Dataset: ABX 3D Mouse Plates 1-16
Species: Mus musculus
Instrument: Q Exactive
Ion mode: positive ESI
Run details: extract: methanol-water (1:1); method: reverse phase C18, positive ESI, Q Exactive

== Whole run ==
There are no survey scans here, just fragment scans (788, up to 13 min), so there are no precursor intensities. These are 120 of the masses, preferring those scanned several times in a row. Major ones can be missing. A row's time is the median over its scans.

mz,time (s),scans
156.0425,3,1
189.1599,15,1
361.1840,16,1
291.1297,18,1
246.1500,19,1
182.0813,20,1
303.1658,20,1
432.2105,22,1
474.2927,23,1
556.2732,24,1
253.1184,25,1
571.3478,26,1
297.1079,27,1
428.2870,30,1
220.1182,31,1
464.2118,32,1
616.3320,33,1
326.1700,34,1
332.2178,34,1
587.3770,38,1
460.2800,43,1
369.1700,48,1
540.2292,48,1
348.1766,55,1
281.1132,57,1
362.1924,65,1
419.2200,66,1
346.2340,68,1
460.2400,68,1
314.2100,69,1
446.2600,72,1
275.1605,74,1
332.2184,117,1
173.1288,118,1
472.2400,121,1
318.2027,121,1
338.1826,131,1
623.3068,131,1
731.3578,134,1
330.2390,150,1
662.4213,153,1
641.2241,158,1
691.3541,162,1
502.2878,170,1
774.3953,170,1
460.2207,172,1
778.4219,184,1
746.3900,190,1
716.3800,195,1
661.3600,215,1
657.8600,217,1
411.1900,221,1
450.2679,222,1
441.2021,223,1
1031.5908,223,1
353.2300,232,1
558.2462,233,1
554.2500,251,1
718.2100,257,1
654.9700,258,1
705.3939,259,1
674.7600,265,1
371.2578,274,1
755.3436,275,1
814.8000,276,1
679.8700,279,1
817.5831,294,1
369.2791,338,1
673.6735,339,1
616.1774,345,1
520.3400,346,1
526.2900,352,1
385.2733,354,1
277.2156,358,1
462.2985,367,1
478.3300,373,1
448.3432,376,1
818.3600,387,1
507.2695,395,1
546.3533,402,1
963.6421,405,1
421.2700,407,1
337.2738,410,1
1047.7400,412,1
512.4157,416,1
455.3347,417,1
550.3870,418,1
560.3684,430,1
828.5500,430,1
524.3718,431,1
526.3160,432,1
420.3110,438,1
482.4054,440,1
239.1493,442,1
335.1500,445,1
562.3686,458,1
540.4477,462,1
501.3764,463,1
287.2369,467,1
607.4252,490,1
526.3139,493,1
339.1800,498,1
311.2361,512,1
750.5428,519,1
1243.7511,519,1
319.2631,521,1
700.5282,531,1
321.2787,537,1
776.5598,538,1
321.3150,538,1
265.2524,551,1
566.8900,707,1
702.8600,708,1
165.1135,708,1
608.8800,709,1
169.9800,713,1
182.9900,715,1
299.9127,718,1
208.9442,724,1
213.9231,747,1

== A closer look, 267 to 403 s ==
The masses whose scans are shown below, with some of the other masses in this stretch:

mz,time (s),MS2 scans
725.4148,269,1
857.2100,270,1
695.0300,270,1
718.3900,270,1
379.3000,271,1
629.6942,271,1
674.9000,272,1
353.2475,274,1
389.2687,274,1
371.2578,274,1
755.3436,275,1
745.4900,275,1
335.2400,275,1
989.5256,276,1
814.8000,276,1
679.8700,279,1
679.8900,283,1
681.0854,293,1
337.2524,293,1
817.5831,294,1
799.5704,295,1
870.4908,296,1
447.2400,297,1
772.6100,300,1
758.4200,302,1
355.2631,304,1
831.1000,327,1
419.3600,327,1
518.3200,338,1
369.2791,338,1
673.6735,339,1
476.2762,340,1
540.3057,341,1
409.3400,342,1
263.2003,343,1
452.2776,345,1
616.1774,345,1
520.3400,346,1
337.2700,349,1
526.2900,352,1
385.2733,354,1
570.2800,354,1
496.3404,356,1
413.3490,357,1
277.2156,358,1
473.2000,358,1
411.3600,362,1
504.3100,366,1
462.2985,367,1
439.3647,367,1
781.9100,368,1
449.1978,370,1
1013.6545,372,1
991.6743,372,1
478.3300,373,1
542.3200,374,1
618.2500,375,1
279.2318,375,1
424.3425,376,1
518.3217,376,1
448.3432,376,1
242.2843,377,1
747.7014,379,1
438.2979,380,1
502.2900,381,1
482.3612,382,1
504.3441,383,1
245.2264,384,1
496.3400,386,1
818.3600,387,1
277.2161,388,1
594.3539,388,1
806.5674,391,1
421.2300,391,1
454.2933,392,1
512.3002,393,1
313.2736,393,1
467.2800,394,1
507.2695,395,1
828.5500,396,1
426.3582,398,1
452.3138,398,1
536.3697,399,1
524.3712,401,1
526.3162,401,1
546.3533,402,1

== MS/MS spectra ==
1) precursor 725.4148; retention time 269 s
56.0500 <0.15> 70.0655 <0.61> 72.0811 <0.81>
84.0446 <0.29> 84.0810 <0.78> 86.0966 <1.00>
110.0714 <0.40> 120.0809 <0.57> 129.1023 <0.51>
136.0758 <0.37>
By mass alone: 136.0758 C8H10NO+, 120.0809 C8H10N+, 110.0714 C5H8N3+, 86.0966 C5H12N+, 84.0810 C5H10N+, 84.0446 C4H6NO+, 72.0811 C4H10N+, 70.0655 C4H8N+, 56.0500 C3H6N+.

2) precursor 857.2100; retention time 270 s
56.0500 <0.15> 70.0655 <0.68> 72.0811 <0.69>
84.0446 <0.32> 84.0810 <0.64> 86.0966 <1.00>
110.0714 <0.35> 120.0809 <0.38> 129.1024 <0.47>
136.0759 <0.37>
By mass alone: 136.0759 C8H10NO+, 120.0809 C8H10N+, 110.0714 C5H8N3+, 86.0966 C5H12N+, 84.0810 C5H10N+, 84.0446 C4H6NO+, 72.0811 C4H10N+, 70.0655 C4H8N+, 56.0500 C3H6N+.

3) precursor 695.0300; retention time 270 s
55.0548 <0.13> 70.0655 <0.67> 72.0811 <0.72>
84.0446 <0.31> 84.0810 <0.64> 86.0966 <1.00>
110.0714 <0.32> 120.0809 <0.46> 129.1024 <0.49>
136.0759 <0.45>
By mass alone: 136.0759 C8H10NO+, 120.0809 C8H10N+, 110.0714 C5H8N3+, 86.0966 C5H12N+, 84.0810 C5H10N+, 84.0446 C4H6NO+, 72.0811 C4H10N+, 70.0655 C4H8N+, 55.0548 C4H7+.

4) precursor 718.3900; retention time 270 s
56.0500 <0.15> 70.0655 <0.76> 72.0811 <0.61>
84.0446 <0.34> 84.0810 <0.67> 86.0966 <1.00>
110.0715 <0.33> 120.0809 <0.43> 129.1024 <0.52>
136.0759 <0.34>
By mass alone: 136.0759 C8H10NO+, 120.0809 C8H10N+, 110.0715 C5H8N3+, 86.0966 C5H12N+, 84.0810 C5H10N+, 84.0446 C4H6NO+, 72.0811 C4H10N+, 70.0655 C4H8N+, 56.0500 C3H6N+.

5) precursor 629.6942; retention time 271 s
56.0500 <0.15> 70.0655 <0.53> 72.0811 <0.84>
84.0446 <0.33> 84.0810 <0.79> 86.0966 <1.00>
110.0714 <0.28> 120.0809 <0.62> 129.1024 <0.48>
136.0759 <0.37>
By mass alone: 136.0759 C8H10NO+, 120.0809 C8H10N+, 110.0714 C5H8N3+, 86.0966 C5H12N+, 84.0810 C5H10N+, 84.0446 C4H6NO+, 72.0811 C4H10N+, 70.0655 C4H8N+, 56.0500 C3H6N+.

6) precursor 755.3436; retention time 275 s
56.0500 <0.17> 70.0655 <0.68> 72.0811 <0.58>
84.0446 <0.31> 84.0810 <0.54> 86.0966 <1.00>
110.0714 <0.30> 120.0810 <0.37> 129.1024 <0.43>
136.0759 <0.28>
By mass alone: 136.0759 C8H10NO+, 120.0810 C8H10N+, 110.0714 C5H8N3+, 86.0966 C5H12N+, 84.0810 C5H10N+, 84.0446 C4H6NO+, 72.0811 C4H10N+, 70.0655 C4H8N+, 56.0500 C3H6N+.

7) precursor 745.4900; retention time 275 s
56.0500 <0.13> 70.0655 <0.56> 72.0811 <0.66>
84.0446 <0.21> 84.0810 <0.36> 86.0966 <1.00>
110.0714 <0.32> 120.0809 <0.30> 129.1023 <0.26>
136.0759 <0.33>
By mass alone: 136.0759 C8H10NO+, 120.0809 C8H10N+, 110.0714 C5H8N3+, 86.0966 C5H12N+, 84.0810 C5H10N+, 84.0446 C4H6NO+, 72.0811 C4H10N+, 70.0655 C4H8N+, 56.0500 C3H6N+.

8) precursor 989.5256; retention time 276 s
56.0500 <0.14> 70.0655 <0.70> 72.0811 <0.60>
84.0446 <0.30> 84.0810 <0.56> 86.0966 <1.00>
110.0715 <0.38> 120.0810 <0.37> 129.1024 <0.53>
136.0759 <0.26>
By mass alone: 136.0759 C8H10NO+, 120.0810 C8H10N+, 110.0715 C5H8N3+, 86.0966 C5H12N+, 84.0810 C5H10N+, 84.0446 C4H6NO+, 72.0811 C4H10N+, 70.0655 C4H8N+, 56.0500 C3H6N+.

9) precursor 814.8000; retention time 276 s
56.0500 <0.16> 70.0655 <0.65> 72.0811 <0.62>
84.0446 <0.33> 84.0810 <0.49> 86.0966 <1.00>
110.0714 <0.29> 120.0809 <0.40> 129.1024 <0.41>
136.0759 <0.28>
By mass alone: 136.0759 C8H10NO+, 120.0809 C8H10N+, 110.0714 C5H8N3+, 86.0966 C5H12N+, 84.0810 C5H10N+, 84.0446 C4H6NO+, 72.0811 C4H10N+, 70.0655 C4H8N+, 56.0500 C3H6N+.

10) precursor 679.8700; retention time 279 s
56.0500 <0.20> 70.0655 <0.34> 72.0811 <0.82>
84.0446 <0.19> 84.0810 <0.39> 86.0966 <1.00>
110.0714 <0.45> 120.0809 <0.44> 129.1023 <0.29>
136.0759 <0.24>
By mass alone: 136.0759 C8H10NO+, 120.0809 C8H10N+, 110.0714 C5H8N3+, 86.0966 C5H12N+, 84.0810 C5H10N+, 84.0446 C4H6NO+, 72.0811 C4H10N+, 70.0655 C4H8N+, 56.0500 C3H6N+.

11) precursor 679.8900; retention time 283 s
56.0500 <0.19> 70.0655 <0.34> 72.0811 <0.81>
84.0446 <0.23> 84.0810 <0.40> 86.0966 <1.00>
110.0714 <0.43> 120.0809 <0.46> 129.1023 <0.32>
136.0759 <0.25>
By mass alone: 136.0759 C8H10NO+, 120.0809 C8H10N+, 110.0714 C5H8N3+, 86.0966 C5H12N+, 84.0810 C5H10N+, 84.0446 C4H6NO+, 72.0811 C4H10N+, 70.0655 C4H8N+, 56.0500 C3H6N+.

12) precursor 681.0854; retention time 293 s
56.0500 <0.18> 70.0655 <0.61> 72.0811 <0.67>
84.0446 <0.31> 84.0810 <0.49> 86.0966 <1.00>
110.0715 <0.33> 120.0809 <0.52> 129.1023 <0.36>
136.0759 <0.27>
Formula candidates: C18H25N4O24+ 0.54. The first would be C18H24N4O24 as [M+H]+. Assuming C18H25N4O24+: assigned product ions: 136.0759 C8H10NO+, 120.0809 C8H10N+, 110.0715 C5H8N3+, 86.0966 C5H12N+, 84.0810 C5H10N+, 84.0446 C4H6NO+, 72.0811 C4H10N+, 70.0655 C4H8N+, 56.0500 C3H6N+.

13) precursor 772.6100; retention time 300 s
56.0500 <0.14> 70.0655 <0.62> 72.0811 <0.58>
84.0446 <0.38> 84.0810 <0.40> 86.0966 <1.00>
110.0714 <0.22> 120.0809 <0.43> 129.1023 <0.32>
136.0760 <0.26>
By mass alone: 136.0760 C8H10NO+, 120.0809 C8H10N+, 110.0714 C5H8N3+, 86.0966 C5H12N+, 84.0810 C5H10N+, 84.0446 C4H6NO+, 72.0811 C4H10N+, 70.0655 C4H8N+, 56.0500 C3H6N+.

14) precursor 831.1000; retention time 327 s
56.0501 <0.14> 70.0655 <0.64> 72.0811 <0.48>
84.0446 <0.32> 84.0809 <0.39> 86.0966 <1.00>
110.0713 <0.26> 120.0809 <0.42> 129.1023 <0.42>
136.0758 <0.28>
By mass alone: 136.0758 C8H10NO+, 120.0809 C8H10N+, 110.0713 C5H8N3+, 86.0966 C5H12N+, 84.0809 C5H10N+, 84.0446 C4H6NO+, 72.0811 C4H10N+, 70.0655 C4H8N+, 56.0501 C3H6N+.

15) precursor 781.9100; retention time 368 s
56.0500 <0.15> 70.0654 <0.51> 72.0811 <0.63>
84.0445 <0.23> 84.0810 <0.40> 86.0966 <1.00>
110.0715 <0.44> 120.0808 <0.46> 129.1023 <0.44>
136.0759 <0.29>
By mass alone: 136.0759 C8H10NO+, 120.0808 C8H10N+, 110.0715 C5H8N3+, 86.0966 C5H12N+, 84.0810 C5H10N+, 84.0445 C4H6NO+, 72.0811 C4H10N+, 70.0654 C4H8N+, 56.0500 C3H6N+.

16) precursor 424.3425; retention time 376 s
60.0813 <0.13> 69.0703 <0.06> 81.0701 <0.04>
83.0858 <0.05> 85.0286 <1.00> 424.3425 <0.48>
Composition C25H46NO4+; not identified further.
Fragment ions:
424.3425: precursor
85.0286: C4H5O2+
83.0858: C6H11+
81.0701: C6H9+
69.0703: C5H9+
60.0813: C3H10N+

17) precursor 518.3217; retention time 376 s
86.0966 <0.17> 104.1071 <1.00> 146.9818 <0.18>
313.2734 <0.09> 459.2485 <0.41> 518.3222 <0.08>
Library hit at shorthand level: LPC 16:0 | C24H50NO7P | [M+Na]+. Branching and the place of the chain on the backbone are not determined.
Fragment ions:
518.3222: precursor
459.2485: C21H41NaO7P+ loss of C3H9N
313.2734: C19H37O3+
146.9818: C2H5NaO4P+
104.1071: C5H14NO+
86.0966: C5H12N+

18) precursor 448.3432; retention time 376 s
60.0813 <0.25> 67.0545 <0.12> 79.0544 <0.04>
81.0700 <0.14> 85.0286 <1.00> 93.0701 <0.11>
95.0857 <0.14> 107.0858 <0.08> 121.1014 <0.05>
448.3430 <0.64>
[M+H]+ of CAR 20:4, C27H45NO4; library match, given at the level the spectrum supports.
Fragment ions:
448.3430: precursor
107.0858: C8H11+
95.0857: C7H11+
93.0701: C7H9+
85.0286: C4H5O2+
81.0700: C6H9+
79.0544: C6H7+
67.0545: C5H7+
60.0813: C3H10N+

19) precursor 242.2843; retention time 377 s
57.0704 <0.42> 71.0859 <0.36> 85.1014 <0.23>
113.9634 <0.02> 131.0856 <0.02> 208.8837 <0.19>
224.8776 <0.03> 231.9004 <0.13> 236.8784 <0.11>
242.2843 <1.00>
Composition C16H36N+; not identified further.
Fragment ions:
242.2843: precursor
85.1014: C6H13+
71.0859: C5H11+
57.0704: C4H9+

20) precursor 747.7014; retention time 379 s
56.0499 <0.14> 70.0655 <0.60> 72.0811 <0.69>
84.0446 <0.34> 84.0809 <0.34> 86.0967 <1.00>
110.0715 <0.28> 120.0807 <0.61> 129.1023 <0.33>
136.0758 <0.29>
By mass alone: 136.0758 C8H10NO+, 120.0807 C8H10N+, 110.0715 C5H8N3+, 86.0967 C5H12N+, 84.0809 C5H10N+, 84.0446 C4H6NO+, 72.0811 C4H10N+, 70.0655 C4H8N+, 56.0499 C3H6N+.

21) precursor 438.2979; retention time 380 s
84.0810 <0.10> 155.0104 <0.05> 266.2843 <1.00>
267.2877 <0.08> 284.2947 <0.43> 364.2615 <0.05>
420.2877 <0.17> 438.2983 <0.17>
C21H44NO6P, seen as [M+H]+: LPE O-16:1. The chain is known only by its carbons and double bonds.
Fragment ions:
438.2983: precursor
420.2877: C21H43NO5P+ loss of H2O
364.2615: C18H39NO4P+ loss of C3H6O2
284.2947: C18H38NO+
266.2843: C18H36N+
155.0104: C3H8O5P+
84.0810: C5H10N+

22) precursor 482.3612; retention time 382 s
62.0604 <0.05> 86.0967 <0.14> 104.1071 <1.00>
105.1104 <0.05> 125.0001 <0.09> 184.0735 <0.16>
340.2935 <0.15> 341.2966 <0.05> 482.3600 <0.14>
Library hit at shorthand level: LPC O-16:0 | C24H52NO6P | [M+H]+.
Fragment ions:
482.3600: precursor
184.0735: C5H15NO4P+
125.0001: C2H6O4P+
104.1071: C5H14NO+
86.0967: C5H12N+

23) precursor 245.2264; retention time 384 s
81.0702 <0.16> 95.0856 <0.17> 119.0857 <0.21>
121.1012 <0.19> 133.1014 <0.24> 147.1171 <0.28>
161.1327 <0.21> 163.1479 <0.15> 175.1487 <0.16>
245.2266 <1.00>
Composition C18H29+; not identified further.
Fragment ions:
245.2266: precursor
175.1487: C13H19+ loss of C5H10
163.1479: C12H19+ loss of C6H10
161.1327: C12H17+ loss of C6H12
147.1171: C11H15+ loss of C7H14
133.1014: C10H13+
121.1012: C9H13+
119.0857: C9H11+
95.0856: C7H11+
81.0702: C6H9+

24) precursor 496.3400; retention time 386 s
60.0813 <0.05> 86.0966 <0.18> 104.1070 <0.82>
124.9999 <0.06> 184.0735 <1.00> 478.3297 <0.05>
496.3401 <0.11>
[M+H]+ of LPC 16:0, C24H50NO7P (rule-based lipid annotation).
Fragment ions:
496.3401: precursor
478.3297: C24H49NO6P+ loss of H2O
184.0735: C5H15NO4P+
124.9999: C2H6O4P+
104.1070: C5H14NO+
86.0966: C5H12N+
60.0813: C3H10N+

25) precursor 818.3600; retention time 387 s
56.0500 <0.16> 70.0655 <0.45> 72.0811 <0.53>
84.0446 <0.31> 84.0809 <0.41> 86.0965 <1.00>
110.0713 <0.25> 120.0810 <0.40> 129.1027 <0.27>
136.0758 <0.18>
By mass alone: 136.0758 C8H10NO+, 120.0810 C8H10N+, 110.0713 C5H8N3+, 86.0965 C5H12N+, 84.0809 C5H10N+, 84.0446 C4H6NO+, 72.0811 C4H10N+, 70.0655 C4H8N+, 56.0500 C3H6N+.

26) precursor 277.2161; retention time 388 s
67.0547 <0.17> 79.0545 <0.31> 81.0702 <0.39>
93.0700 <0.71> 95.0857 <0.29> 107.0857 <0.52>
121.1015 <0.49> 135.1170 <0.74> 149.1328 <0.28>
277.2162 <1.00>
Composition C18H29O2+; not identified further.
Fragment ions:
277.2162: precursor
149.1328: C11H17+
135.1170: C10H15+
121.1015: C9H13+
107.0857: C8H11+
95.0857: C7H11+
93.0700: C7H9+
81.0702: C6H9+
79.0545: C6H7+
67.0547: C5H7+

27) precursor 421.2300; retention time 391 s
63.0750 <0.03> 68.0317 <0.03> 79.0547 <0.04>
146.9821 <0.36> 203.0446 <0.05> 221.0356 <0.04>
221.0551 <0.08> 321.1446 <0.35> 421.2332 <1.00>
Likely formula C18H39O7P ([M+Na]+, ion C18H39NaO7P+). Class: Organic phosphoric acids and derivatives.
Fragment ions:
421.2332: precursor
321.1446: C12H27NaO6P+
221.0551: C6H15NaO5P+
203.0446: C6H13NaO4P+
146.9821: C2H5NaO4P+
79.0547: C6H7+
Chance of each structure for C18H39O7P [M+Na]+:
Tri(butoxyethyl)phosphate, CCCCOCCOP(=O)(OCCOCCCC)OCCOCCCC 0.17
other 0.83

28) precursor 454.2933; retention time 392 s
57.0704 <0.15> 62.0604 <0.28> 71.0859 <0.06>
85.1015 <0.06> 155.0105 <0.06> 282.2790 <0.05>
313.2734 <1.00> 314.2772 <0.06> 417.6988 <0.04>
[M+H]+ of LPE 16:0, C21H44NO7P (rule-based lipid annotation).
Fragment ions:
313.2734: C19H37O3+
282.2790: C18H36NO+
155.0105: C3H8O5P+
85.1015: C6H13+
71.0859: C5H11+
62.0604: C2H8NO+
57.0704: C4H9+

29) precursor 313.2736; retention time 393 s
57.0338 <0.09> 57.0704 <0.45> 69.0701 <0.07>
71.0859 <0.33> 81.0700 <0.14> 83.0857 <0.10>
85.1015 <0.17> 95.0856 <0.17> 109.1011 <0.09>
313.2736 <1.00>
Composition C19H37O3+; not identified further.
Fragment ions:
313.2736: precursor
109.1011: C8H13+
95.0856: C7H11+
85.1015: C6H13+
83.0857: C6H11+
81.0700: C6H9+
71.0859: C5H11+
69.0701: C5H9+
57.0704: C4H9+
57.0338: C3H5O+

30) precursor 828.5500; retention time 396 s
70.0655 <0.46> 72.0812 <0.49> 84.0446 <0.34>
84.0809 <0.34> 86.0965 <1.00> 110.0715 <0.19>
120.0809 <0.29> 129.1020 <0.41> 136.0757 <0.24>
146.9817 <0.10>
Ion formula probably C46H80NNaO8P+. Another ion of the same compound would help confirm this.
Fragment ions:
146.9817: C2H5NaO4P+
136.0757: C8H10NO+
120.0809: C8H10N+
86.0965: C5H12N+
84.0809: C5H10N+
84.0446: C4H6NO+
72.0812: C4H10N+
70.0655: C4H8N+

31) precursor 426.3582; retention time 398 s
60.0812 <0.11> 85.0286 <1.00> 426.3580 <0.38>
Composition C25H48NO4+; not identified further.
Fragment ions:
426.3580: precursor
85.0286: C4H5O2+
60.0812: C3H10N+

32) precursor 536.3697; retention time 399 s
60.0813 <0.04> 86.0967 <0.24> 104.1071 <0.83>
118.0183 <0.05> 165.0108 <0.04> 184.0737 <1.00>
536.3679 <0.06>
lysophosphatidylcholine; LPC 19:1; C27H54NO7P; [M+H]+. Double-bond position and branching are not determined.
Fragment ions:
536.3679: precursor
184.0737: C5H15NO4P+
104.1071: C5H14NO+
86.0967: C5H12N+
60.0813: C3H10N+

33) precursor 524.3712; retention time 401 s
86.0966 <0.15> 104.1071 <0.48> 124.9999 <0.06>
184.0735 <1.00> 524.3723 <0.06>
Level 3: LPC 18:0 | C26H54NO7P | [M+H]+.
Fragment ions:
524.3723: precursor
184.0735: C5H15NO4P+
124.9999: C2H6O4P+
104.1071: C5H14NO+
86.0966: C5H12N+

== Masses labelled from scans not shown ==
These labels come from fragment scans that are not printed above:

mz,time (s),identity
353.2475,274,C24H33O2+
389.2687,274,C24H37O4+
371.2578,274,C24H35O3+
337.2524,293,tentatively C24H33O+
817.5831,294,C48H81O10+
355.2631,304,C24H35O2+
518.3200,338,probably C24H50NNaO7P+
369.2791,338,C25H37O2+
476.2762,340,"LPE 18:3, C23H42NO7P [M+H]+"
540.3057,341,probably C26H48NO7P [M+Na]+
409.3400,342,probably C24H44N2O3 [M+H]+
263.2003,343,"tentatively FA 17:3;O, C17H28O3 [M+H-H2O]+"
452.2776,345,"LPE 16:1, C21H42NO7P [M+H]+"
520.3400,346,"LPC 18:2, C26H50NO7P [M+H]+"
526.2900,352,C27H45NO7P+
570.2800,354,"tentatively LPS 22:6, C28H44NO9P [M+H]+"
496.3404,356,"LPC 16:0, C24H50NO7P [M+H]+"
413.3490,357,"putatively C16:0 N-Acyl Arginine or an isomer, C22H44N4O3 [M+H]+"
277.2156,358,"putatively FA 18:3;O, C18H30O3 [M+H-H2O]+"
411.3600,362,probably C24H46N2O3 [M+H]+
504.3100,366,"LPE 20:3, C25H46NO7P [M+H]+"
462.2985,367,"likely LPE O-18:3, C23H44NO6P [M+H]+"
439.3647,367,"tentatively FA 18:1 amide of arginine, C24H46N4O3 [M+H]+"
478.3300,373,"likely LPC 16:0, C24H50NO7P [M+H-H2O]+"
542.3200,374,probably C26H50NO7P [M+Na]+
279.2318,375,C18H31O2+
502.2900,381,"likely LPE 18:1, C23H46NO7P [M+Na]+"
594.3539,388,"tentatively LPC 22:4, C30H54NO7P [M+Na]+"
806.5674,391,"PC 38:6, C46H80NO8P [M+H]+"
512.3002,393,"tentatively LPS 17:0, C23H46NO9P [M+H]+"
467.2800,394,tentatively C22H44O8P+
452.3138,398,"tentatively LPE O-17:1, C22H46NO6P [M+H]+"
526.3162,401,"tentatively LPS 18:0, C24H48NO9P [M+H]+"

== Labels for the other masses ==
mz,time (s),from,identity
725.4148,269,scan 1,unassigned
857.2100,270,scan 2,unassigned
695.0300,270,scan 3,unassigned
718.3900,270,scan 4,unassigned
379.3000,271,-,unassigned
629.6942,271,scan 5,unassigned
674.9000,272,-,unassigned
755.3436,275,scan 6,unassigned
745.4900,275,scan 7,unassigned
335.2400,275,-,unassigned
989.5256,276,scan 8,unassigned
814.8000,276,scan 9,unassigned
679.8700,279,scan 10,unassigned
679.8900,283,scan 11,unassigned
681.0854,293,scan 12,unassigned
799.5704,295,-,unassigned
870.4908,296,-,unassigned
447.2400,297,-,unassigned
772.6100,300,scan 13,unassigned
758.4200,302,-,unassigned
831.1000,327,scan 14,unassigned
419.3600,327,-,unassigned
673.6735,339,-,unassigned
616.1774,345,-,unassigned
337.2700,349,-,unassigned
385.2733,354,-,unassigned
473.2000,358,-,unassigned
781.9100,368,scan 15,unassigned
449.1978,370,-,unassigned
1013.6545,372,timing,probably [2M+Na]+ of the molecule that gives 518.3217 (putatively LPC 16:0)
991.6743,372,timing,probably [2M+H]+ of the molecule that gives 518.3217 (putatively LPC 16:0)
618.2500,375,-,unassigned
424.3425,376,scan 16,C25H46NO4+
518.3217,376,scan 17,"putatively LPC 16:0, C24H50NO7P [M+Na]+"
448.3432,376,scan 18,"putatively CAR 20:4, C27H45NO4 [M+H]+"
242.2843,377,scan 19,C16H36N+
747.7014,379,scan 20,unassigned
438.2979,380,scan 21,"putatively LPE O-16:1, C21H44NO6P [M+H]+"
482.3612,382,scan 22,"putatively LPC O-16:0, C24H52NO6P [M+H]+"
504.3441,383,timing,probably [M+Na]+ of the molecule that gives 482.3612 (putatively LPC O-16:0)
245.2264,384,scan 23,C18H29+
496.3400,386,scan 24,"LPC 16:0, C24H50NO7P [M+H]+"
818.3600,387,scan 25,unassigned
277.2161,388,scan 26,C18H29O2+
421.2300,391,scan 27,probably C18H39O7P [M+Na]+
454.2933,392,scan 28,"LPE 16:0, C21H44NO7P [M+H]+"
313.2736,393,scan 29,C19H37O3+
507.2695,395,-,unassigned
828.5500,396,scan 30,tentatively C46H80NNaO8P+
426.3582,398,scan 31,C25H48NO4+
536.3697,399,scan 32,"LPC 19:1, C27H54NO7P [M+H]+"
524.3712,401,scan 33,"LPC 18:0, C26H54NO7P [M+H]+"
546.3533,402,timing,probably [M+Na]+ of the molecule that gives 524.3712 (LPC 18:0)

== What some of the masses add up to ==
- At 376 s, 3 masses probably come from one molecule, putatively LPC 16:0 (C24H50NO7P): 518.3217 [M+Na]+, 991.6743 [2M+H]+ and 1013.6545 [2M+Na]+.
- At 382 s, 2 masses probably come from one molecule, putatively LPC O-16:0 (C24H52NO6P): 482.3612 [M+H]+ and 504.3441 [M+Na]+.
- At 401 s, 2 masses probably come from one molecule, LPC 18:0 (C26H54NO7P): 524.3712 [M+H]+ and 546.3533 [M+Na]+.